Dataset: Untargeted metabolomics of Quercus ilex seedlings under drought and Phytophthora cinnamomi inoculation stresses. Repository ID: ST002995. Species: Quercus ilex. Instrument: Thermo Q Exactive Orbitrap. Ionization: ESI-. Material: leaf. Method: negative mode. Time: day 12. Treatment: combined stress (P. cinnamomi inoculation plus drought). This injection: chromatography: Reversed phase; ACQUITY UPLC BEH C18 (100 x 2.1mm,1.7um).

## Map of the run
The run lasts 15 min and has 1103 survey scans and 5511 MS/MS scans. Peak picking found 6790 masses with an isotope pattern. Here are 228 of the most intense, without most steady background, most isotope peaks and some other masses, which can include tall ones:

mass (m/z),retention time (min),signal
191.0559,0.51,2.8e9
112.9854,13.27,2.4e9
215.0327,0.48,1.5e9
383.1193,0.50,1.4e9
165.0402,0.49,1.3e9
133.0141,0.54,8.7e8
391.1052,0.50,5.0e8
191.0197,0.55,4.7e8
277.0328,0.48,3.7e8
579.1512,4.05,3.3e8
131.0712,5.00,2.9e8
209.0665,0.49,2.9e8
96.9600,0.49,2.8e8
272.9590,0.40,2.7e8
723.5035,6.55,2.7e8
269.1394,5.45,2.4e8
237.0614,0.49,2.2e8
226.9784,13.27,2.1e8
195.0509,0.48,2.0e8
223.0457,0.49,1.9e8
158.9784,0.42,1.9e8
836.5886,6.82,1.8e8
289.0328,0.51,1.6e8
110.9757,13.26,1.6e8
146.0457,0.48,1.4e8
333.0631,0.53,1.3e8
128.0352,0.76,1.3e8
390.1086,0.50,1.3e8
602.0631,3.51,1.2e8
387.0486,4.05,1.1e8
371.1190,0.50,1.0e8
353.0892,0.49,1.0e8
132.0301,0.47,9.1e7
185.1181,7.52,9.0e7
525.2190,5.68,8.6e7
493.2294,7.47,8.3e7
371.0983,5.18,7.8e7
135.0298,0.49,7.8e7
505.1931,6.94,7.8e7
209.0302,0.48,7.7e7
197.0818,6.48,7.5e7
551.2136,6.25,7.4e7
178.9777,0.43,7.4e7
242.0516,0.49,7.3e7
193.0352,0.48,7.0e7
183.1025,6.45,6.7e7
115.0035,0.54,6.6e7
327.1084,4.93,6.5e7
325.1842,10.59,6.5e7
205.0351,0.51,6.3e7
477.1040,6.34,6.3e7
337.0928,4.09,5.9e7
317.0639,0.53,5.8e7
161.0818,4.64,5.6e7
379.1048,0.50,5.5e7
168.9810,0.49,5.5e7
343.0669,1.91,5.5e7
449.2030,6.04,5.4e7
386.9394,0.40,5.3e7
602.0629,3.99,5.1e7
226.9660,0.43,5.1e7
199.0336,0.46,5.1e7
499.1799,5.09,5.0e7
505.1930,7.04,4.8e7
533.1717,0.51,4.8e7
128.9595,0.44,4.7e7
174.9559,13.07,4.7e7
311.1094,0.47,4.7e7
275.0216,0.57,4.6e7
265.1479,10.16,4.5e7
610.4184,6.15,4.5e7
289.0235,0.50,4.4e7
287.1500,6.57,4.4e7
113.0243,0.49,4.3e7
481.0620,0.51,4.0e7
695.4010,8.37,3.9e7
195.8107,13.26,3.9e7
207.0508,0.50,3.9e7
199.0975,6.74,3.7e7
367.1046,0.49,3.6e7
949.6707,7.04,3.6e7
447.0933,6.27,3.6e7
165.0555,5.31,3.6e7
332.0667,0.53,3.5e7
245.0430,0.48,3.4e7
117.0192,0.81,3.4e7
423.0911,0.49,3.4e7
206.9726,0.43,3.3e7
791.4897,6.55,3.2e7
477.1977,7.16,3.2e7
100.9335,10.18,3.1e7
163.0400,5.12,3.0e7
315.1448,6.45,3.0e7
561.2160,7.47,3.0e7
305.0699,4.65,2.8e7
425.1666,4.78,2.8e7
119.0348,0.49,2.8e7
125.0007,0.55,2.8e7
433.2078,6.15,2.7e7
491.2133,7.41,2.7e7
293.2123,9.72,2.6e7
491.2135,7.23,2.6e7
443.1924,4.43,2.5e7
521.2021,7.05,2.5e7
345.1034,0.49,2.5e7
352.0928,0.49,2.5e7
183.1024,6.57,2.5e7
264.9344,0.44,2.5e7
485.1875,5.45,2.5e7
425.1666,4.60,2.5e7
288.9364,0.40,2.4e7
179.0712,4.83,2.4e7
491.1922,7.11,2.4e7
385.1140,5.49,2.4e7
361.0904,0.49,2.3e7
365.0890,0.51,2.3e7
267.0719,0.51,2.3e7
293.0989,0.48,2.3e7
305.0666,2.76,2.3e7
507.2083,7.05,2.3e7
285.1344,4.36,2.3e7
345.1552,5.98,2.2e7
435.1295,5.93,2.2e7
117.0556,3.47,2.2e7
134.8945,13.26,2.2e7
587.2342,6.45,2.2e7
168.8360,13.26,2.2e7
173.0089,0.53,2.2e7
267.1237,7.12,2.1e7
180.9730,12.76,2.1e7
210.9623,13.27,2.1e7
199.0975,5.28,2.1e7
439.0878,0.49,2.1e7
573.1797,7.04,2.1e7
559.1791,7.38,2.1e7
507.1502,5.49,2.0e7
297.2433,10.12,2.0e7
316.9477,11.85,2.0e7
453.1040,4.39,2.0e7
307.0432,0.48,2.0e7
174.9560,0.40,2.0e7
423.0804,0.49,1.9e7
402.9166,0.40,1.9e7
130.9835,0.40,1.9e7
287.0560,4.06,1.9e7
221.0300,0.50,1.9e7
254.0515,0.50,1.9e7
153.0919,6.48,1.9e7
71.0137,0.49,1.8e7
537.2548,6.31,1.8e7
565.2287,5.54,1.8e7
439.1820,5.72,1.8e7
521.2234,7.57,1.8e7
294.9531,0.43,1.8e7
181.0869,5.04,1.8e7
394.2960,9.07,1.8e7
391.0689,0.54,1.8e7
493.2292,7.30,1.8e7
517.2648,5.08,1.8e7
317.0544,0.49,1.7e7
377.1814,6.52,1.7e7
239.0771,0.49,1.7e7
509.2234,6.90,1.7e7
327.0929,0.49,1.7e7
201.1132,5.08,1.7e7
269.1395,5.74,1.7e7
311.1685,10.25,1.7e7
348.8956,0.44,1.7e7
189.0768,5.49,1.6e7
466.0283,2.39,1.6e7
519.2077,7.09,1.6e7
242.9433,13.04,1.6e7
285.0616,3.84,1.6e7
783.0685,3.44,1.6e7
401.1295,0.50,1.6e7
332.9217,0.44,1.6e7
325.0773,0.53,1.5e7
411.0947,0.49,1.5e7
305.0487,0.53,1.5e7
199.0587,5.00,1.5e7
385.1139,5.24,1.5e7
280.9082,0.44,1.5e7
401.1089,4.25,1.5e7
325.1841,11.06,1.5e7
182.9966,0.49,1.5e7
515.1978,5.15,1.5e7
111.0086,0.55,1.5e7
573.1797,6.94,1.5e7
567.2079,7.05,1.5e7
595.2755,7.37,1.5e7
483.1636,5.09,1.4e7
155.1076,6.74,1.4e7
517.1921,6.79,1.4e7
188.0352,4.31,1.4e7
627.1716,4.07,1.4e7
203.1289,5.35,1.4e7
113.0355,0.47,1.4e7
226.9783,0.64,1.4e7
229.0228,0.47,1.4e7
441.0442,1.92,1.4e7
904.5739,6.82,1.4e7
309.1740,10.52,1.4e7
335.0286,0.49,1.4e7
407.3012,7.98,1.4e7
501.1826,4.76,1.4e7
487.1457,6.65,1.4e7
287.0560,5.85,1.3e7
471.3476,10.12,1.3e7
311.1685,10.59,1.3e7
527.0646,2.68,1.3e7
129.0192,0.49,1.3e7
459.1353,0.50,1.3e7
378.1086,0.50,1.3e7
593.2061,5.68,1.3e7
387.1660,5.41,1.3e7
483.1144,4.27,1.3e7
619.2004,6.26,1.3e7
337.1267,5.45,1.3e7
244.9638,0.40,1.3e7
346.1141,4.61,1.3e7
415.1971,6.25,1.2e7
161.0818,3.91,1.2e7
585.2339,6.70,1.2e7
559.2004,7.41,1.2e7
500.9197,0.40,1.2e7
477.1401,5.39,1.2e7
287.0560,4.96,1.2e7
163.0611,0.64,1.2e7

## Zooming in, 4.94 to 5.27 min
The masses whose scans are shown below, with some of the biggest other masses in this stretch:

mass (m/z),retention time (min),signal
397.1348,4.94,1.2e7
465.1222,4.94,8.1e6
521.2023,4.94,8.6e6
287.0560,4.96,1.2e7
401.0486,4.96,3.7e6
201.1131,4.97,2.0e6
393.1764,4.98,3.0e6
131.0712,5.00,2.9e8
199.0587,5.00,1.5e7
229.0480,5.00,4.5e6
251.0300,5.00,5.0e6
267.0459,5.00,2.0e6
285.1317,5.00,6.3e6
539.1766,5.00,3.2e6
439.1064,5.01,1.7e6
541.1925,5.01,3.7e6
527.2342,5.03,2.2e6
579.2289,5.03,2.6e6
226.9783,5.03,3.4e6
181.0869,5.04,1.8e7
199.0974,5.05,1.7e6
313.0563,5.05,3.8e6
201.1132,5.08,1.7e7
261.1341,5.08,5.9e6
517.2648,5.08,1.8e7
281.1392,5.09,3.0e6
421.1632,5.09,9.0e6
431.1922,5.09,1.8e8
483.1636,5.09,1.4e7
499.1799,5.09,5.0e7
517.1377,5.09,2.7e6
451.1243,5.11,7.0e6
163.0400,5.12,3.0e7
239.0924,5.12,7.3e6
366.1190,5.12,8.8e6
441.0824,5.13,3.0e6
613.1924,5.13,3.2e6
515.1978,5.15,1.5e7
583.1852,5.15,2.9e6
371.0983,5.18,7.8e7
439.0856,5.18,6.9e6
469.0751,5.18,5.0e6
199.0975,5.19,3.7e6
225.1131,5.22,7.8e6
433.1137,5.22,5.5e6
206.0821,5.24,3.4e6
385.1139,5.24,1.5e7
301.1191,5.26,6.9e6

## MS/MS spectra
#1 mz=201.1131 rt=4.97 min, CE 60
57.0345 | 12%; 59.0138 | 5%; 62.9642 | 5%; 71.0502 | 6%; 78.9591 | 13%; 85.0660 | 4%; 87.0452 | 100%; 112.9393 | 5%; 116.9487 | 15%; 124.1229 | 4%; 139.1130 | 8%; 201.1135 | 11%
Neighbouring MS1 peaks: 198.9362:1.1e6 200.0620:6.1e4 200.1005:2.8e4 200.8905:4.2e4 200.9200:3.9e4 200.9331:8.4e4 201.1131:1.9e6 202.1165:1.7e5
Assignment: Likely formula C10H18O4 ([M-H]-, ion C10H17O4-).
Fragment ions: 201.1135: C10H17O4- precursor; 139.1130: C9H15O- (CH2O3 lost); 87.0452: C4H7O2-; 71.0502: C4H7O-; 59.0138: C2H3O2-; 57.0345: C3H5O-

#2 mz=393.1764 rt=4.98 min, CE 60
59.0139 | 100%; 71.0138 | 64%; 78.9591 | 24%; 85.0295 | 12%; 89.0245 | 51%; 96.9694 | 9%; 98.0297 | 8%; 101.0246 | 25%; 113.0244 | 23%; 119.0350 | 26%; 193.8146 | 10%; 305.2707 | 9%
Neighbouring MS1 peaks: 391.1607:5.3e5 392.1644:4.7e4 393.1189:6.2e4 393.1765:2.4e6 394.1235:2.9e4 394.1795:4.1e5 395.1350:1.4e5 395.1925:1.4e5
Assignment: The ion is C17H29O10-.
Fragment ions: 119.0350: C4H7O4-; 113.0244: C5H5O3-; 101.0246: C4H5O3-; 89.0245: C3H5O3-; 85.0295: C4H5O2-; 71.0138: C3H3O2-; 59.0139: C2H3O2-

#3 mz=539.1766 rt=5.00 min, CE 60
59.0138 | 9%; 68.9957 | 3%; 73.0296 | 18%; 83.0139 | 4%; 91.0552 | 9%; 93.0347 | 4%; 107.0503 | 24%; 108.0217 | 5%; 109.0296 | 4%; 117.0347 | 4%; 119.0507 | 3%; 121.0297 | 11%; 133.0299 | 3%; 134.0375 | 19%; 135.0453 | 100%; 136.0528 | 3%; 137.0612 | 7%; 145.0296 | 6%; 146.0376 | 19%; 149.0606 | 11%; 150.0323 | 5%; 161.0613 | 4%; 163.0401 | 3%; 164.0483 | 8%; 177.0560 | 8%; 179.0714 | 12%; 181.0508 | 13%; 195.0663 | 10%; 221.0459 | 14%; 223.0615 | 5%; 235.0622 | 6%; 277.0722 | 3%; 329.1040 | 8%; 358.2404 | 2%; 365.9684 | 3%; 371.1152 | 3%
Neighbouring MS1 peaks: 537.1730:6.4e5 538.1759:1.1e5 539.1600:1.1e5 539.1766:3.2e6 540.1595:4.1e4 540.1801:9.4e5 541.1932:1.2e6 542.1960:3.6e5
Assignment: Likely formula C25H32O13 ([M-H]-, ion C25H31O13-).
Fragment ions: 329.1040: C18H17O6-; 235.0622: C12H11O5-; 223.0615: C11H11O5-; 221.0459: C11H9O5-; 195.0663: C10H11O4-; 181.0508: C9H9O4-; 179.0714: C10H11O3-; 177.0560: C10H9O3-; 149.0606: C9H9O2-; 146.0376: C9H6O2-•; 145.0296: C9H5O2-; 137.0612: C8H9O2-; 135.0453: C8H7O2-; 134.0375: C8H6O2-•; 121.0297: C7H5O2-; 109.0296: C6H5O2-; 107.0503: C7H7O-; 93.0347: C6H5O-; 91.0552: C7H7-; 73.0296: C3H5O2-; 59.0138: C2H3O2-

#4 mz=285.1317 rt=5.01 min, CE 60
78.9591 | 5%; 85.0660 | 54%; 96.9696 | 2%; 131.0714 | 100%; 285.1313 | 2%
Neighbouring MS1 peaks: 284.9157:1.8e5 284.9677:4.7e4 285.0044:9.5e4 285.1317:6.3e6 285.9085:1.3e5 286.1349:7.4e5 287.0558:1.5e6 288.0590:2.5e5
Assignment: Small ions: 131.0714 C6H11O3-, 85.0660 C5H9O-. No confident formula. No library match.

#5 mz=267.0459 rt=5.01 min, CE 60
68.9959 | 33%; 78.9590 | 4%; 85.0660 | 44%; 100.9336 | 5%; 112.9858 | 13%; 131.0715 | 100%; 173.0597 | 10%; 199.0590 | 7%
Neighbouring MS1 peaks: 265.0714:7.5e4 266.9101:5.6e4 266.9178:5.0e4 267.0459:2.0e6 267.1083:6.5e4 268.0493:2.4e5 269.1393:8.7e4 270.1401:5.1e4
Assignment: Small ions: 85.0660 C5H9O-. No confident formula. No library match.

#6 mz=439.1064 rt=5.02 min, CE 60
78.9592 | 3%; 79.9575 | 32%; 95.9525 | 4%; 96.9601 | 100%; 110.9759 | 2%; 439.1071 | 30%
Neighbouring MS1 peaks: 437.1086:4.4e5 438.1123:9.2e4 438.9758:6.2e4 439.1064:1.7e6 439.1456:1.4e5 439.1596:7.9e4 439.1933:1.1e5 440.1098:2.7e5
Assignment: Likely formula C20H24O9S ([M-H]-, ion C20H23O9S-).
Fragment ions: 439.1071: C20H23O9S- precursor; 96.9601: HO4S-
Possible structures for C20H24O9S [M-H]- (probability): COc1cc(CC2COC(c3ccc(O)c(OC)c3)C2COS(=O)(=O)O)ccc1O (in silico) 13%; COc1cc(C2c3cc(O)c(OC)cc3CC(CO)C2COS(=O)(=O)O)ccc1O 5%; something else 82%

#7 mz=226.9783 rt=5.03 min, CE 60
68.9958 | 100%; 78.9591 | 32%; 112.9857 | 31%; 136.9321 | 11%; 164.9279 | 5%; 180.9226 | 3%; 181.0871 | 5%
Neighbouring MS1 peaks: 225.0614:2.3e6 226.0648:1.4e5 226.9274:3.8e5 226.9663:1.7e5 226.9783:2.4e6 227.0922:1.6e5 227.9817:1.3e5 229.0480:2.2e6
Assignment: The ion is C4HF6O4-.
Fragment ions: 112.9857: C2F3O2-; 68.9958: CF3-

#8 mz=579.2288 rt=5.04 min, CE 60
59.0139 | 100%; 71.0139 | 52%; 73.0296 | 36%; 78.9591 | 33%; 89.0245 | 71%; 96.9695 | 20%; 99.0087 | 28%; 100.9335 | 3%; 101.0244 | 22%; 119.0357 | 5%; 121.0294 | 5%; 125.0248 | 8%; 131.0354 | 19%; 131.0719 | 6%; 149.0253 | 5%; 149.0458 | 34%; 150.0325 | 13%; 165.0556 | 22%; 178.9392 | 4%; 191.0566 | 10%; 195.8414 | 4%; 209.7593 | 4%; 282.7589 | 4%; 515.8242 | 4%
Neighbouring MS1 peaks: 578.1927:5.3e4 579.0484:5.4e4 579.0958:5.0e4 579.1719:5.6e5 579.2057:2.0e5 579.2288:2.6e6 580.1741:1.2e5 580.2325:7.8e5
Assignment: Tentative composition C25H39O15-.
Fragment ions: 191.0566: C7H11O6-; 165.0556: C9H9O3-; 150.0325: C8H6O3-•; 149.0458: C5H9O5-; 149.0253: C8H5O3-; 131.0719: C6H11O3-; 131.0354: C5H7O4-; 125.0248: C6H5O3-; 121.0294: C7H5O2-; 119.0357: C4H7O4-; 101.0244: C4H5O3-; 99.0087: C4H3O3-; 89.0245: C3H5O3-; 73.0296: C3H5O2-; 71.0139: C3H3O2-; 59.0139: C2H3O2-

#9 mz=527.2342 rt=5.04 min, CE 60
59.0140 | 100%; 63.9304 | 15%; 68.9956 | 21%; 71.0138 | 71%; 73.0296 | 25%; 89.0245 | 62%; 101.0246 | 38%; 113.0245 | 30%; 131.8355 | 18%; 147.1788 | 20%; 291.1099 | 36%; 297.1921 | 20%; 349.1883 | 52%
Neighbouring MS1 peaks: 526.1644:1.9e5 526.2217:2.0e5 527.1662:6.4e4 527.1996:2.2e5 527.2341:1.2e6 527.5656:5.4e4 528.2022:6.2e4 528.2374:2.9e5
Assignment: The ion is C22H39O14-.
Fragment ions: 297.1921: C13H29O7-; 113.0245: C5H5O3-; 101.0246: C4H5O3-; 89.0245: C3H5O3-; 73.0296: C3H5O2-; 71.0138: C3H3O2-; 59.0140: C2H3O2-

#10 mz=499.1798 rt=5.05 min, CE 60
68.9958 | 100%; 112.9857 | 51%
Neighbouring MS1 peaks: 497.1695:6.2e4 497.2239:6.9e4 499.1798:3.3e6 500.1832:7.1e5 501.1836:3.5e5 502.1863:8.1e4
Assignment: The ion is C21H32NaO12-. This ion alone may not settle the call.
Fragment ions: 112.9857: C2H2NaO4-; 68.9958: CH2NaO2-

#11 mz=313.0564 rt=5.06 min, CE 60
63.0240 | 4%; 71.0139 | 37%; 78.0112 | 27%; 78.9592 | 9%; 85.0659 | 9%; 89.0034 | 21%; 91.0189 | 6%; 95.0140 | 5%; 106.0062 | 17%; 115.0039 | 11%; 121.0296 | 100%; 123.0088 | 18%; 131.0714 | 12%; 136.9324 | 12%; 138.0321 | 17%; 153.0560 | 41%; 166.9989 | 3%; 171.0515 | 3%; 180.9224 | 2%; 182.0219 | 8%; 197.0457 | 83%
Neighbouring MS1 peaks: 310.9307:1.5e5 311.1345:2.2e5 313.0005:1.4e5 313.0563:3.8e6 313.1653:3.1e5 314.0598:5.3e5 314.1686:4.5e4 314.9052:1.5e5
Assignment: Likely formula C13H14O9 ([M-H]-, ion C13H13O9-). Class: Benzene and substituted derivatives.
Fragment ions: 197.0457: C9H9O5-; 153.0560: C8H9O3-; 138.0321: C7H6O3-•; 121.0296: C7H5O2-; 115.0039: C4H3O4-; 95.0140: C5H3O2-; 85.0659: C5H9O-; 71.0139: C3H3O2-
Possible structures for C13H14O9 [M-H]- (probability): COc1cc(C(=O)OC(CC(=O)O)C(=O)O)cc(OC)c1O (in silico) 22%; something else 78%

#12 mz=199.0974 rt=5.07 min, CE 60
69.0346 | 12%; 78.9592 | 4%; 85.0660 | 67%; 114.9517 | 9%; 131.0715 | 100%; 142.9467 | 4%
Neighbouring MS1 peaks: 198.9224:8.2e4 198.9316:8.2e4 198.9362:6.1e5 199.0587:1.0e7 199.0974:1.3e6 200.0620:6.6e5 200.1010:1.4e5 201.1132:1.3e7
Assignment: Likely formula C10H16O4 ([M-H]-, ion C10H15O4-).
Fragment ions: 131.0715: C6H11O3- (C4H4O lost); 85.0660: C5H9O-; 69.0346: C4H5O-
Possible structures for C10H16O4 [M-H]- (probability): 6-but-2-enoyloxyhexanoic acid, CC=CC(=O)OCCCCCC(=O)O 6%; O=C(CCCCCO)OCC#CCO (in silico) 4%; something else 90%

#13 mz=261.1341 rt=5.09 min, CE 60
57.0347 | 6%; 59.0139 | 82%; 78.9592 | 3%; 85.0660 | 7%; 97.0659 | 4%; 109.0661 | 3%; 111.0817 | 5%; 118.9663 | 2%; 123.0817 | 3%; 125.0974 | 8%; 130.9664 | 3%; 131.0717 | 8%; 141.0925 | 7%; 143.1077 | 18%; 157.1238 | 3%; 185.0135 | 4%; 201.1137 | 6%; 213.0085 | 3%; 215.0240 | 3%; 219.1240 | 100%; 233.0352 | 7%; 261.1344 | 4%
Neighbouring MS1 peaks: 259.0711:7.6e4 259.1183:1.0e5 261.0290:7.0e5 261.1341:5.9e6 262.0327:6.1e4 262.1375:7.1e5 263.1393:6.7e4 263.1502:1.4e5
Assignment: Likely formula C12H22O6 ([M-H]-, ion C12H21O6-).
Fragment ions: 261.1344: C12H21O6- precursor; 219.1240: C10H19O5- (C2H2O lost); 201.1137: C10H17O4- (C2H4O2 lost); 143.1077: C8H15O2-; 141.0925: C8H13O2-; 131.0717: C6H11O3-; 125.0974: C8H13O-; 111.0817: C7H11O-; 85.0660: C5H9O-; 59.0139: C2H3O2-; 57.0347: C3H5O-

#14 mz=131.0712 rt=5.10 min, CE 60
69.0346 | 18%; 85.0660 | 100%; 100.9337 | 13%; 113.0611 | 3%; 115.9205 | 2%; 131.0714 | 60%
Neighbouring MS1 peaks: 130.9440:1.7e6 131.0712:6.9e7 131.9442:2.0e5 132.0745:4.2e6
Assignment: The ion is C6H11O3-. Class: Fatty Acyls.
Fragment ions: 131.0714: C6H11O3- precursor; 85.0660: C5H9O- (CH2O2 lost); 69.0346: C4H5O- (C2H6O2 lost)

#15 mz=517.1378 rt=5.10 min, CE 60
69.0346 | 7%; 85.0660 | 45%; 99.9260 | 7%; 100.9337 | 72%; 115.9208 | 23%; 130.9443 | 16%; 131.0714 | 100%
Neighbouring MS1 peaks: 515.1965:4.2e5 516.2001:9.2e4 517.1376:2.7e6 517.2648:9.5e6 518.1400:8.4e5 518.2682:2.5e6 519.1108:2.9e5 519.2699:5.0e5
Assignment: Small ions: 131.0714 C6H11O3-, 85.0660 C5H9O-, 69.0346 C4H5O-. No confident formula. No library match. The spectrum may be mixed.

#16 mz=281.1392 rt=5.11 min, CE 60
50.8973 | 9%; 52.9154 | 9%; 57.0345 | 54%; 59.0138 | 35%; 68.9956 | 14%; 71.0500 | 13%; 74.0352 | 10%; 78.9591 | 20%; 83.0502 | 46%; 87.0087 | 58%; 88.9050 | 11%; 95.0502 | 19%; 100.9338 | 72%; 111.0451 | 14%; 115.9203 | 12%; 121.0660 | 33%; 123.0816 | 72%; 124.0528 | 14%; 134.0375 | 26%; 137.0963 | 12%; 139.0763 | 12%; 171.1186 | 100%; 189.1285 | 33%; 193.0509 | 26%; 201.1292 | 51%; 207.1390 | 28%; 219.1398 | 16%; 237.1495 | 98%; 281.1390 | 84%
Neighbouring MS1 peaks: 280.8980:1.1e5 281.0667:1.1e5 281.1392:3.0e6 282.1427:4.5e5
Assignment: Likely formula C15H22O5 ([M-H]-, ion C15H21O5-). Class: Prenol lipids.
Fragment ions: 281.1390: C15H21O5- precursor; 237.1495: C14H21O3- (CO2 lost); 219.1398: C14H19O2- (CH2O3 lost); 207.1390: C13H19O2- (C2H2O3 lost); 201.1292: C14H17O- (CH4O4 lost); 193.0509: C10H9O4- (C5H12O lost); 189.1285: C13H17O- (C2H4O4 lost); 171.1186: C13H15-; 139.0763: C8H11O2-; 137.0963: C9H13O-; 134.0375: C8H6O2-•; 124.0528: C7H8O2-•; 123.0816: C8H11O-; 121.0660: C8H9O-; 111.0451: C6H7O2-; 95.0502: C6H7O-; 87.0087: C3H3O3-; 83.0502: C5H7O-; 71.0500: C4H7O-; 59.0138: C2H3O2-; 57.0345: C3H5O-
Possible structures for C15H22O5 [M-H]- (probability): CC(C=CC1(O)C2(C)COC1(C)CC(O)C2)=CC(=O)O 43%; CC(C=CC1CC2(CO2)CC(CC(=O)O)O1)=CCCO 9%; something else 48%

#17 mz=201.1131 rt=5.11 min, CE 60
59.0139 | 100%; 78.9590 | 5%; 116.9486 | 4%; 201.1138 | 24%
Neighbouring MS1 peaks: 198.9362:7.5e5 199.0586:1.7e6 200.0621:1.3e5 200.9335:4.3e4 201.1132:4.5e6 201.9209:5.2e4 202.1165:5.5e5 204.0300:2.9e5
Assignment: The ion is C10H17O4-.
Fragment ions: 201.1138: C10H17O4- precursor; 59.0139: C2H3O2-

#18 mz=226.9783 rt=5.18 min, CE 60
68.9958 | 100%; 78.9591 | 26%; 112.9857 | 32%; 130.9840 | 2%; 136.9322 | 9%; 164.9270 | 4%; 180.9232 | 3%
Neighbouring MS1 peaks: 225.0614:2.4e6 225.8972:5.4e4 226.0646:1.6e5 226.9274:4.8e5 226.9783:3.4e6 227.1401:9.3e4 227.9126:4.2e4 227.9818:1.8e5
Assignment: The ion is C4HF6O4-. Class: Carboxylic acids and derivatives.
Fragment ions: 112.9857: C2F3O2-; 68.9958: CF3-

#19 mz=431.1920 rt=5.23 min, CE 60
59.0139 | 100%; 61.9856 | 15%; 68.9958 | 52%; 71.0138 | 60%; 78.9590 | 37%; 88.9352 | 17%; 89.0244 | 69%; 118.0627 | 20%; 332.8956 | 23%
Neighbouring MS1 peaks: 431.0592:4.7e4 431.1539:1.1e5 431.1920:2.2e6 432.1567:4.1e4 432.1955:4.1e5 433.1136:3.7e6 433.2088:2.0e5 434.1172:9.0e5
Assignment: Tentative composition C20H31O10-.
Fragment ions: 89.0244: C3H5O3-; 71.0138: C3H3O2-; 59.0139: C2H3O2-

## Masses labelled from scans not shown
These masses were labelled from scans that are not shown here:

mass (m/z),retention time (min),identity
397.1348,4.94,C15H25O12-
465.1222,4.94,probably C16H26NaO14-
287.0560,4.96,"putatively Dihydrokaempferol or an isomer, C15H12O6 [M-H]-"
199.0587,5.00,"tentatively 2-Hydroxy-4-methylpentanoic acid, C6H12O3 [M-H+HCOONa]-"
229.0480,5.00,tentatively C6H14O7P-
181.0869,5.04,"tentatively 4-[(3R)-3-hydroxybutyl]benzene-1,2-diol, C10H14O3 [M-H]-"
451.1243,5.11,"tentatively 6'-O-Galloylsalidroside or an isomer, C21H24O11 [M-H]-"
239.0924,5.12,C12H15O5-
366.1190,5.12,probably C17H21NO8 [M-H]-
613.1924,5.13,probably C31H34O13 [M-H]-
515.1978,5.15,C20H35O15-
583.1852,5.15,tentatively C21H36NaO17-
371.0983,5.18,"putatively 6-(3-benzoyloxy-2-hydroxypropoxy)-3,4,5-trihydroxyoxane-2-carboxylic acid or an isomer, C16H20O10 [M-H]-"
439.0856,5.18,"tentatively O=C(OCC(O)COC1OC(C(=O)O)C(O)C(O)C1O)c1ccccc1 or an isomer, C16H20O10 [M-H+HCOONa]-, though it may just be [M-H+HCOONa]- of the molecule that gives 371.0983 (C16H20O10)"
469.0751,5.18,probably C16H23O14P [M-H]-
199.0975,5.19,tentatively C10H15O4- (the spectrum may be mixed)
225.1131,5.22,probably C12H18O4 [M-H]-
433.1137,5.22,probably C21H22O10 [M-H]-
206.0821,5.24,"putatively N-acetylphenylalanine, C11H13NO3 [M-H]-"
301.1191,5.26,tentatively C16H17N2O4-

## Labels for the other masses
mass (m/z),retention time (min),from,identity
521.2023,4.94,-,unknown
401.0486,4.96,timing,probably [M+CF3COO]- of the molecule that gives 287.0560 (putatively Dihydrokaempferol or an isomer)
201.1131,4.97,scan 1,probably C10H18O4 [M-H]-
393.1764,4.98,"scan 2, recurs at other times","C17H29O10- (perhaps background, or a peak's tail)"
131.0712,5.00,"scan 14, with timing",probably [M-H]- of the molecule that gives 199.0587 (tentatively 2-Hydroxy-4-methylpentanoic acid)
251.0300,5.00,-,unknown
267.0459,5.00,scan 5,unknown
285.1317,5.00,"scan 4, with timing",probably [2M+Na-2H]- of the molecule that gives 199.0587 (tentatively 2-Hydroxy-4-methylpentanoic acid)
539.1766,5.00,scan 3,probably C25H32O13 [M-H]-
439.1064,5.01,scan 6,probably C20H24O9S [M-H]-
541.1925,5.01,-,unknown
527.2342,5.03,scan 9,C22H39O14-
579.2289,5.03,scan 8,tentatively C25H39O15-
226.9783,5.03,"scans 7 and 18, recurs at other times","C4HF6O4- (perhaps background, or a peak's tail)"
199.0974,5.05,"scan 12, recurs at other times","probably C10H16O4 [M-H]- (perhaps background, or a peak's tail)"
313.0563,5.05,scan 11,probably C13H14O9 [M-H]-
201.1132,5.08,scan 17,C10H17O4-
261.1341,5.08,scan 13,probably C12H22O6 [M-H]-
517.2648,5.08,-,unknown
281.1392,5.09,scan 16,probably C15H22O5 [M-H]-
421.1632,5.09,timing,probably [M+Cl]- of the molecule that gives 431.1922 (tentatively C19H30O8)
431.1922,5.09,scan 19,"tentatively C20H31O10-, which with 421.1632 and 499.1799 fits [M+HCOO]- of C19H30O8"
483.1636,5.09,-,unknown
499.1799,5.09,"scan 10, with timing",probably [M+HCOO+HCOONa]- of the molecule that gives 431.1922 (tentatively C19H30O8)
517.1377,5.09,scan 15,unknown
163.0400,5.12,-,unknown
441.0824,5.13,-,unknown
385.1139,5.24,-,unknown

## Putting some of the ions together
- At 4.96 min, 2 masses probably come from one molecule, putatively Dihydrokaempferol or an isomer (C15H12O6): 287.0560 [M-H]- and 401.0486 [M+CF3COO]-.
- At 5.00 min, 3 masses probably come from one molecule, tentatively 2-Hydroxy-4-methylpentanoic acid (C6H12O3): 199.0587 [M-H+HCOONa]-, 131.0712 [M-H]- and 285.1317 [2M+Na-2H]-.
- At 5.09 min, 3 masses probably come from one molecule, C19H30O8: 431.1922 [M+HCOO]-, 421.1632 [M+Cl]- and 499.1799 [M+HCOO+HCOONa]-.